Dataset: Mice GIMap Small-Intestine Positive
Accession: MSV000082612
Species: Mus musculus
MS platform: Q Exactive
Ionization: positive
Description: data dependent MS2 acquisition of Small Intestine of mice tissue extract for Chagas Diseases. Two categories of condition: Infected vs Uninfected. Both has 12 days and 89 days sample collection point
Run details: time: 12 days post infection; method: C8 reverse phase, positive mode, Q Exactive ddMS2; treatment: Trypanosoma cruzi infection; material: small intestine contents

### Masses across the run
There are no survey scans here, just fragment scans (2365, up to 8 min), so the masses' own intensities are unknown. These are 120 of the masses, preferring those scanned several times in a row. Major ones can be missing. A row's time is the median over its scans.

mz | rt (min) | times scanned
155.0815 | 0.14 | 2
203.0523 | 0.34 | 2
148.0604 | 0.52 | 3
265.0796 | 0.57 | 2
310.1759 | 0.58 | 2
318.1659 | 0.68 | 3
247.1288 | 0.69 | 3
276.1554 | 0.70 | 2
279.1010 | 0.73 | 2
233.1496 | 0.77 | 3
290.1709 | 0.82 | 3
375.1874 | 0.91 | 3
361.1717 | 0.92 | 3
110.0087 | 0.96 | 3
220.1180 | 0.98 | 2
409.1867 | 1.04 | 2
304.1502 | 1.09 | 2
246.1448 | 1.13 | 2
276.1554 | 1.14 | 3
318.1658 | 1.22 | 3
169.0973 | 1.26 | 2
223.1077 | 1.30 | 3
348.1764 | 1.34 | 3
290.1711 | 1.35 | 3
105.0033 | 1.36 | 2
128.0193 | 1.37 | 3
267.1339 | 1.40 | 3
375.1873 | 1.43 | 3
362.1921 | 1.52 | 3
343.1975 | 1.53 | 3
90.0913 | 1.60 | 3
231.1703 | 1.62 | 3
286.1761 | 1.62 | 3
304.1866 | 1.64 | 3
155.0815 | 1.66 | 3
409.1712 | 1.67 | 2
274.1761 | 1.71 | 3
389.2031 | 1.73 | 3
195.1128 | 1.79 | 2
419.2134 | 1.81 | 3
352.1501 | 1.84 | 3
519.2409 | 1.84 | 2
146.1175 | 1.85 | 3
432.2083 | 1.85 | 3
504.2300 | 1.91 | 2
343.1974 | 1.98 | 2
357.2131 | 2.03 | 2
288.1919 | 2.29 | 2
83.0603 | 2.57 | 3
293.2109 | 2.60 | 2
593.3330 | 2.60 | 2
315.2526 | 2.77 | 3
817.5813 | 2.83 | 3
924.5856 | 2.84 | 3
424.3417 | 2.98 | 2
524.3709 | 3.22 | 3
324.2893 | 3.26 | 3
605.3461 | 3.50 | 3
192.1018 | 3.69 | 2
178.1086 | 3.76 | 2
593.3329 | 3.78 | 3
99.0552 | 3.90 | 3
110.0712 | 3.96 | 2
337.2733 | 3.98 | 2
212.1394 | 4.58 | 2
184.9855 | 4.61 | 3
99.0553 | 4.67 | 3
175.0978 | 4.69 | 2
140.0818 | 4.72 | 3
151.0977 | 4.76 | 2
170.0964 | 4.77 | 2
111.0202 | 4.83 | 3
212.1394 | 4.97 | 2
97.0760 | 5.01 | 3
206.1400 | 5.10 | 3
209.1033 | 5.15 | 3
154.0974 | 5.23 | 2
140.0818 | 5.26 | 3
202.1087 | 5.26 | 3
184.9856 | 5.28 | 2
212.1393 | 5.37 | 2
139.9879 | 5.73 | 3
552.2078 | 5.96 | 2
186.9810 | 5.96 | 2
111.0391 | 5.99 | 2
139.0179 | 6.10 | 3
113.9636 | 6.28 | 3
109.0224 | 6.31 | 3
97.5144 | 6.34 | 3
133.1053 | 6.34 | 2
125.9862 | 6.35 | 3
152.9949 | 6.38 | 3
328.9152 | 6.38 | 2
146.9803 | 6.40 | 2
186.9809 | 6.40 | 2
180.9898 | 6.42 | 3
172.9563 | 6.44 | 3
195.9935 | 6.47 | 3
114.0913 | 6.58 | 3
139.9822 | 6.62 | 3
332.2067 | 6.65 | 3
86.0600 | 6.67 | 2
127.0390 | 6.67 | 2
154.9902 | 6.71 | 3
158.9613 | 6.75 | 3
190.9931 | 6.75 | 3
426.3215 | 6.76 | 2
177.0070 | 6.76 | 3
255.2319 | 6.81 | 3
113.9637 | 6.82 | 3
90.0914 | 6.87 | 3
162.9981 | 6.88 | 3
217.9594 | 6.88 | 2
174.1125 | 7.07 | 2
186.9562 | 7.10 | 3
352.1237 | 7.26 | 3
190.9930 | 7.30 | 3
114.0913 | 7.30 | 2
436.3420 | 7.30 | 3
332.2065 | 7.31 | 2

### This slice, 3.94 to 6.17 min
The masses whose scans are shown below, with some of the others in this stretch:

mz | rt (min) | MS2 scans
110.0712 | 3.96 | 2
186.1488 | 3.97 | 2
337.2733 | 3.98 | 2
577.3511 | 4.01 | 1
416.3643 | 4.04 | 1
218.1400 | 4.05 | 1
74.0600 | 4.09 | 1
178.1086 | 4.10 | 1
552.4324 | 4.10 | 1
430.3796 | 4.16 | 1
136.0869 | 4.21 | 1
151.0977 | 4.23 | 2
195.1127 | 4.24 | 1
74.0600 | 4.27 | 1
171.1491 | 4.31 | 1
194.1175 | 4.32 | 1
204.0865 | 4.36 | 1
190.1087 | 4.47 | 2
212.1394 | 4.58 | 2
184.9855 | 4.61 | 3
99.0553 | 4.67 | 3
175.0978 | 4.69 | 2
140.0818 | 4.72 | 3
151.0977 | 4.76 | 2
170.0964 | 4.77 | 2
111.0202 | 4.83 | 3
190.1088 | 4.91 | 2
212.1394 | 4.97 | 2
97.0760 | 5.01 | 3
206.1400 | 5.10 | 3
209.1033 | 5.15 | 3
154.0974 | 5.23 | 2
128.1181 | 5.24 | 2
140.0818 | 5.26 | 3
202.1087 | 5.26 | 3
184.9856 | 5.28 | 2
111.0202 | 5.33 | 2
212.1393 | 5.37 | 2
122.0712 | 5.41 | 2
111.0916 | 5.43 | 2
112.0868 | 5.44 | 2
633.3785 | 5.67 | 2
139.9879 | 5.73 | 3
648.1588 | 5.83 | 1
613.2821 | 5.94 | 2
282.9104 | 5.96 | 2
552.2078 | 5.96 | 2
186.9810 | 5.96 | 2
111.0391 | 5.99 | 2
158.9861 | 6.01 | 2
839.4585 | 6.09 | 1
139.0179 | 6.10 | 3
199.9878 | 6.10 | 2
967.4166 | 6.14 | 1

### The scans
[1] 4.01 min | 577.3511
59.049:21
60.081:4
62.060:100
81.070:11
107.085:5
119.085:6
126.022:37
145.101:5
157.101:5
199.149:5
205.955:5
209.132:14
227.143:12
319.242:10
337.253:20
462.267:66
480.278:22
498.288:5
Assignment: Best ion formula, uncertain: C28H53N2O8S+. (p = 0.69).
Ranked candidates for C28H49NO8S [M+NH4]+:
- CC(CCC(=O)NCCS(=O)(=O)O)C1CCC2C3C(O)CC4CC(OCCO)CCC4(C)C3CC(O)C12C (in silico) 12%
- not listed 88%
Assigned peaks:
- 498.288 C26H44NO6S+
- 480.278 C26H42NO5S+
- 462.267 C26H40NO4S+
- 337.253 C16H37N2O3S+
- 319.242 C16H35N2O2S+
- 227.143 C16H19O+
- 199.149 C15H19+
- 157.101 C12H13+
- 145.101 C11H13+
- 126.022 C2H8NO3S+
- 119.085 C9H11+
- 107.085 C8H11+
- 81.070 C6H9+
- 62.060 C2H8NO+
- 60.081 C3H10N+
- 59.049 C3H7O+

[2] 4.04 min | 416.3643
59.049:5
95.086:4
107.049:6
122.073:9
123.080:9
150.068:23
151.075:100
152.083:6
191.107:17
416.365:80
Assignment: Low-mass fragments fit 151.075 C9H11O2+, 123.080 C8H11O+, 107.049 C7H7O+, 59.049 C3H7O+.

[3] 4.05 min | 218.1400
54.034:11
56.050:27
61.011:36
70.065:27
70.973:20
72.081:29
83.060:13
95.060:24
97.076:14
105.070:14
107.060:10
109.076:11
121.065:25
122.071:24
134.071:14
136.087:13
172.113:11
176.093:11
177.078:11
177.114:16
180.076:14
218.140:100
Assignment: Best ion formula, uncertain: C11H16N5+. This scan alone may not settle the call. (p = 0.83).
Assigned peaks:
- 218.140 precursor
- 176.093 C8H10N5+ (loss of C3H6)
- 136.087 C7H10N3+ (loss of C4H6N2)
- 134.071 C7H8N3+ (loss of C4H8N2)
- 122.071 C6H8N3+ (loss of C5H8N2)
- 109.076 C6H9N2+
- 107.060 C6H7N2+
- 105.070 C8H9+
- 97.076 C5H9N2+
- 95.060 C5H7N2+
- 83.060 C4H7N2+
- 72.081 C4H10N+
- 70.065 C4H8N+
- 56.050 C3H6N+
- 54.034 C3H4N+

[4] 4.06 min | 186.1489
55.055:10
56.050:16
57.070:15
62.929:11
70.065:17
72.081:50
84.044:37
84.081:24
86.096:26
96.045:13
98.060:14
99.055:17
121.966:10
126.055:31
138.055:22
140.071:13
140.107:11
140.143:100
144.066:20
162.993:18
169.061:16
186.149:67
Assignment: C10H20NO2+; most likely C10H19NO2 as [M+H]+. No structure assigned. (p = 0.80).
Ranked candidates for C10H19NO2 [M+H]+:
- 3-methyl-2-(pent-4-enylamino)butanoic acid, C=CCCCNC(C(=O)O)C(C)C 6%
- 2-(cyclopentylamino)-3-methylbutanoic acid, CC(C)C(NC1CCCC1)C(=O)O 5%
- 3-methyl-2-(3-methylbut-2-enylamino)butanoic acid, CC(C)=CCNC(C(=O)O)C(C)C 4%
- not listed 85%
Assigned peaks:
- 186.149 precursor
- 140.143 C9H18N+ (loss of CH2O2)
- 140.107 C8H14NO+ (loss of C2H6O)
- 98.060 C5H8NO+ (loss of C5H12O)
- 96.045 C5H6NO+
- 86.096 C5H12N+
- 84.081 C5H10N+
- 84.044 C4H6NO+
- 72.081 C4H10N+
- 70.065 C4H8N+
- 57.070 C4H9+
- 56.050 C3H6N+
- 55.055 C4H7+

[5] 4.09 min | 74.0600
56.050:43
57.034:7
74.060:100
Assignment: [M+H]+ of C3H7NO; best candidate, uncertain: Aminoacetone, CC(=O)CN. (p = 0.52).
Ranked candidates for C3H7NO [M+H]+:
- Aminoacetone, CC(=O)CN 52%
- not listed 48%
Assigned peaks:
- 74.060 precursor
- 57.034 C3H5O+ (loss of NH3)
- 56.050 C3H6N+ (loss of H2O)

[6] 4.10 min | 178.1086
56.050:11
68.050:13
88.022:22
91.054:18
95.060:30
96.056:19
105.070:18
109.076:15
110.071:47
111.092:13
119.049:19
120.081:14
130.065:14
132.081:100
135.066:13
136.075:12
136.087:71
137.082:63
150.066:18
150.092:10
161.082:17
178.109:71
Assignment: The ion is C8H12N5+. (p = 1.00).
Assigned peaks:
- 178.109 precursor
- 161.082 C8H9N4+ (loss of NH3)
- 137.082 C6H9N4+ (loss of C2H3N)
- 136.087 C7H10N3+ (loss of CH2N2)
- 136.075 C6H8N4+•
- 135.066 C6H7N4+ (loss of C2H5N)
- 111.092 C6H11N2+ (loss of C2HN3)
- 110.071 C5H8N3+ (loss of C3H4N2)
- 109.076 C6H9N2+ (loss of C2H3N3)
- 96.056 C4H6N3+ (loss of C4H6N2)
- 95.060 C5H7N2+ (loss of C3H5N3)
- 68.050 C4H6N+
- 56.050 C3H6N+

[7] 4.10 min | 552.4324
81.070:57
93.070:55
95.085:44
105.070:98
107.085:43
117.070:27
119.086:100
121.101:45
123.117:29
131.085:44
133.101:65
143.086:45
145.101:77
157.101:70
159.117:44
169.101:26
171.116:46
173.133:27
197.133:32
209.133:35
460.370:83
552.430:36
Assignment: Low-mass fragments fit 173.133 C13H17+, 171.116 C13H15+, 169.101 C13H13+, 159.117 C12H15+, 157.101 C12H13+, 145.101 C11H13+, 143.086 C11H11+, 133.101 C10H13+, 131.085 C10H11+, 123.117 C9H15+, 121.101 C9H13+, 119.086 C9H11+, 117.070 C9H9+, 107.085 C8H11+, 105.070 C8H9+, 95.085 C7H11+, 93.070 C7H9+, 81.070 C6H9+.

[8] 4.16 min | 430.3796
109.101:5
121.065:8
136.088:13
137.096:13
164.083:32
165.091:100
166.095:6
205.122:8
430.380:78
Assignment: Low-mass fragments fit 137.096 C9H13O+, 121.065 C8H9O+. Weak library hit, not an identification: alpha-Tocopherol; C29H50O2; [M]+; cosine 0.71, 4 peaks.

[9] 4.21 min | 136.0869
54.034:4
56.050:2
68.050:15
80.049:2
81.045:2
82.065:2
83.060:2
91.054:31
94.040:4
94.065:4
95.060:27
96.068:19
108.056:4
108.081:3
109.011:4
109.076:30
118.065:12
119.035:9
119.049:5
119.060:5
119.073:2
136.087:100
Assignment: The ion is C7H10N3+. (p = 1.00).
Assigned peaks:
- 136.087 precursor
- 119.060 C7H7N2+ (loss of NH3)
- 109.076 C6H9N2+ (loss of HCN)
- 108.056 C5H6N3+ (loss of C2H4)
- 95.060 C5H7N2+ (loss of C2H3N)
- 94.065 C6H8N+ (loss of CH2N2)
- 94.040 C4H4N3+ (loss of C3H6)
- 83.060 C4H7N2+ (loss of C3H3N)
- 82.065 C5H8N+ (loss of C2H2N2)
- 81.045 C4H5N2+ (loss of C3H5N)
- 80.049 C5H6N+ (loss of C2H4N2)
- 68.050 C4H6N+ (loss of C3H4N2)
- 56.050 C3H6N+ (loss of C4H4N2)
- 54.034 C3H4N+ (loss of C4H6N2)

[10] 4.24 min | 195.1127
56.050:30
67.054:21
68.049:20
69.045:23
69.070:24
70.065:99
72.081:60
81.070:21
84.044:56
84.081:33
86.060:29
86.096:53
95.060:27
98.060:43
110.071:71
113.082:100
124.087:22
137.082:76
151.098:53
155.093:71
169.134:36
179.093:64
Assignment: Best ion formula, uncertain: C10H15N2O2+. (p = 0.56).
Assigned peaks:
- 98.060 C5H8NO+ (loss of C5H7NO)
- 95.060 C5H7N2+
- 86.096 C5H12N+
- 86.060 C4H8NO+
- 84.081 C5H10N+
- 84.044 C4H6NO+
- 81.070 C6H9+
- 72.081 C4H10N+
- 70.065 C4H8N+
- 69.070 C5H9+
- 69.045 C3H5N2+
- 68.049 C4H6N+
- 67.054 C5H7+
- 56.050 C3H6N+

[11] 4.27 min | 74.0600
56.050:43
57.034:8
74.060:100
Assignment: [M+H]+ of C3H7NO; best candidate, uncertain: Aminoacetone, CC(=O)CN. (p = 0.52).
Ranked candidates for C3H7NO [M+H]+:
- Aminoacetone, CC(=O)CN 52%
- not listed 48%
Assigned peaks:
- 74.060 precursor
- 57.034 C3H5O+ (loss of NH3)
- 56.050 C3H6N+ (loss of H2O)

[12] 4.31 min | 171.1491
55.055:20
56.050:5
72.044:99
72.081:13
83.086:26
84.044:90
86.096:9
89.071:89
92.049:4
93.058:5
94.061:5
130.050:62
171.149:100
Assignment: Best ion formula, uncertain: C9H19N2O+. (p = 0.57).
Assigned peaks:
- 171.149 precursor
- 92.049 C6H6N+
- 89.071 C3H9N2O+ (loss of C6H10)
- 86.096 C5H12N+ (loss of C4H7NO)
- 84.044 C4H6NO+ (loss of C5H13N)
- 83.086 C6H11+ (loss of C3H8N2O)
- 72.081 C4H10N+ (loss of C5H9NO)
- 72.044 C3H6NO+ (loss of C6H13N)
- 56.050 C3H6N+
- 55.055 C4H7+

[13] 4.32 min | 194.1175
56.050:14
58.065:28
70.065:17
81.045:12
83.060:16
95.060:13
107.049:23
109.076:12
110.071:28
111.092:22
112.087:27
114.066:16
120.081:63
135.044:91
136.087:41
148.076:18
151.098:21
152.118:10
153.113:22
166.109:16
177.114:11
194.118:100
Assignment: The ion is C11H16NO2+.

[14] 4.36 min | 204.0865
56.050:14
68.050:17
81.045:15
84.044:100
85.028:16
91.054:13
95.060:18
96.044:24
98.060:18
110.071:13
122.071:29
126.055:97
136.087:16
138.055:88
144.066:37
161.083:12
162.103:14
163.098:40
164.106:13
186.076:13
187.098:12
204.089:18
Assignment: [M+H-H2O]+ of C8H15NO6; a weak lead is N-acetylglucosamine, CC(=O)NC1C(O)OC(CO)C(O)C1O or something close to it. (p = 0.65).
Ranked candidates for C8H15NO6 [M+H-H2O]+:
- N-acetylglucosamine, CC(=O)NC1C(O)OC(CO)C(O)C1O 31%
- N-Acetyl-D-Mannosamine, CC(=O)NC(C=O)C(O)C(O)C(O)CO 9%
- not listed 60%
Assigned peaks:
- 186.076 C8H12NO4+ (loss of H2O)
- 144.066 C6H10NO3+ (loss of C2H4O2)
- 138.055 C7H8NO2+
- 126.055 C6H8NO2+ (loss of C2H6O3)
- 98.060 C5H8NO+
- 96.044 C5H6NO+
- 91.054 C7H7+
- 85.028 C4H5O2+
- 84.044 C4H6NO+
- 68.050 C4H6N+
- 56.050 C3H6N+

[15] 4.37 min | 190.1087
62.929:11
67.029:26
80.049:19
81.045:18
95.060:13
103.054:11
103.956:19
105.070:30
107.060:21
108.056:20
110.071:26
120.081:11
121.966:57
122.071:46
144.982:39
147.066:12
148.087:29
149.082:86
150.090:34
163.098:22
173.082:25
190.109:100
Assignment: The ion is C9H12N5+. This scan alone may not settle the call. (p = 0.97).
Assigned peaks:
- 190.109 precursor
- 173.082 C9H9N4+ (loss of NH3)
- 163.098 C8H11N4+ (loss of HCN)
- 150.090 C7H10N4+•
- 149.082 C7H9N4+ (loss of C2H3N)
- 148.087 C8H10N3+ (loss of CH2N2)
- 147.066 C7H7N4+ (loss of C2H5N)
- 122.071 C6H8N3+ (loss of C3H4N2)
- 110.071 C5H8N3+ (loss of C4H4N2)
- 108.056 C5H6N3+ (loss of C4H6N2)
- 107.060 C6H7N2+ (loss of C3H5N3)
- 95.060 C5H7N2+ (loss of C4H5N3)
- 81.045 C4H5N2+
- 80.049 C5H6N+
- 67.029 C3H3N2+

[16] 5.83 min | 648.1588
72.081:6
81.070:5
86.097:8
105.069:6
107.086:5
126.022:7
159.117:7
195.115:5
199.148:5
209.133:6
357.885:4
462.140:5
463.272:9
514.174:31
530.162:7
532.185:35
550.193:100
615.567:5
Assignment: Low-mass fragments fit 159.117 C12H15+, 105.069 C8H9+, 86.097 C5H12N+, 81.070 C6H9+, 72.081 C4H10N+.

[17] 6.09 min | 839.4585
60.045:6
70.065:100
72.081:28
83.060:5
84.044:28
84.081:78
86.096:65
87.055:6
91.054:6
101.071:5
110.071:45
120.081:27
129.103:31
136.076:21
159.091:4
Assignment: Low-mass fragments fit 136.076 C8H10NO+, 129.103 C6H13N2O+, 120.081 C8H10N+, 110.071 C5H8N3+, 101.071 C4H9N2O+, 91.054 C7H7+, 87.055 C3H7N2O+, 86.096 C5H12N+, 84.081 C5H10N+, 84.044 C4H6NO+, 83.060 C4H7N2+, 72.081 C4H10N+, 70.065 C4H8N+, 60.045 C2H6NO+. Possible markers: 136.076 (tyrosine immonium), 120.081 (phenylalanine immonium), 110.071 (histidine immonium).

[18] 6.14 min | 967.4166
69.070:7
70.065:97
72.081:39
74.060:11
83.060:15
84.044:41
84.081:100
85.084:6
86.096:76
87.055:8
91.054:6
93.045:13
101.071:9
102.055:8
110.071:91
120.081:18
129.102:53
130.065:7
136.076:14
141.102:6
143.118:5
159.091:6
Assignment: Low-mass fragments fit 143.118 C7H15N2O+, 141.102 C7H13N2O+, 136.076 C8H10NO+, 130.065 C9H8N+, 129.102 C6H13N2O+, 120.081 C8H10N+, 110.071 C5H8N3+, 102.055 C4H8NO2+, 101.071 C4H9N2O+, 93.045 C5H5N2+, 91.054 C7H7+, 87.055 C3H7N2O+, 86.096 C5H12N+, 84.081 C5H10N+, 84.044 C4H6NO+, 83.060 C4H7N2+, 74.060 C3H8NO+, 72.081 C4H10N+, 70.065 C4H8N+, 69.070 C5H9+. Possible markers: 120.081 (phenylalanine immonium), 110.071 (histidine immonium), 86.096 (leucine or isoleucine immonium).

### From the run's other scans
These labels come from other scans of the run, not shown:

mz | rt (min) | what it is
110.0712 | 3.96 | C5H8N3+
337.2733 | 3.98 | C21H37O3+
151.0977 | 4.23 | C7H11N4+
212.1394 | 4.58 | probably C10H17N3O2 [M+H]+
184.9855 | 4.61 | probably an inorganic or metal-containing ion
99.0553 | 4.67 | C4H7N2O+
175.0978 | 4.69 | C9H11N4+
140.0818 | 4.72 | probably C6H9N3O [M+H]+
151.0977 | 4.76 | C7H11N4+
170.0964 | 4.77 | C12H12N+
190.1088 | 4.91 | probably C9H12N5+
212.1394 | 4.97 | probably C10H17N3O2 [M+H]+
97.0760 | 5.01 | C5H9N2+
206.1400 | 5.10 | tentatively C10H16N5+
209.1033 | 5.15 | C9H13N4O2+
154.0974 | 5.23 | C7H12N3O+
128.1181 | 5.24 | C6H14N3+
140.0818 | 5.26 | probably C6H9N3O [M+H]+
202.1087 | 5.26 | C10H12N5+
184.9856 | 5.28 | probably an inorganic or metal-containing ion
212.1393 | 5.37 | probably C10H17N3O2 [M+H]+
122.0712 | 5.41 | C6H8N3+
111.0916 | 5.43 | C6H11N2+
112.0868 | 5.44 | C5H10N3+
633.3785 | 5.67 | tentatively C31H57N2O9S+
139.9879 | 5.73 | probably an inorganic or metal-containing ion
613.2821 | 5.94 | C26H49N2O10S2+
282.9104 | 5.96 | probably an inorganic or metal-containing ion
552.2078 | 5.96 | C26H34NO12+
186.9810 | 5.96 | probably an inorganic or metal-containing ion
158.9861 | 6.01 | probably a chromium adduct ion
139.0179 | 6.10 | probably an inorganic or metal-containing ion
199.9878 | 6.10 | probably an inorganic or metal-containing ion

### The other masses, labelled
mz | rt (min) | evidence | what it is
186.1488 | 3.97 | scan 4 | probably C10H19NO2 [M+H]+
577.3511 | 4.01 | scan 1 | tentatively C28H53N2O8S+
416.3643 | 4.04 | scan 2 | not assigned
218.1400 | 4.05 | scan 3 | tentatively C11H16N5+
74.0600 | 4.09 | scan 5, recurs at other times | tentatively Aminoacetone, C3H7NO [M+H]+ (perhaps background, or a peak's tail)
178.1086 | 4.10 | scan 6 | C8H12N5+
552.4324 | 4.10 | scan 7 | not assigned
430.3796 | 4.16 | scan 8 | not assigned
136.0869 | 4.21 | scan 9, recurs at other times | C7H10N3+ (perhaps background, or a peak's tail)
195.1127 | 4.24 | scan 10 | tentatively C10H15N2O2+
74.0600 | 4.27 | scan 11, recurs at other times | tentatively Aminoacetone, C3H7NO [M+H]+ (perhaps background, or a peak's tail)
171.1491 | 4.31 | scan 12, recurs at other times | tentatively C9H19N2O+ (perhaps background, or a peak's tail)
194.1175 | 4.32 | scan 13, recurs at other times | probably C11H16NO2+ (perhaps background, or a peak's tail)
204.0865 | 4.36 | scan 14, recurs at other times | tentatively N-acetylglucosamine or an isomer, C8H15NO6 [M+H-H2O]+ (perhaps background, or a peak's tail)
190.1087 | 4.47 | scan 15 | probably C9H12N5+
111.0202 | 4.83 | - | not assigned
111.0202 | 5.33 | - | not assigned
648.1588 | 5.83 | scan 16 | not assigned
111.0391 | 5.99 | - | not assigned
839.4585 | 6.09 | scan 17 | not assigned
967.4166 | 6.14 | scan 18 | not assigned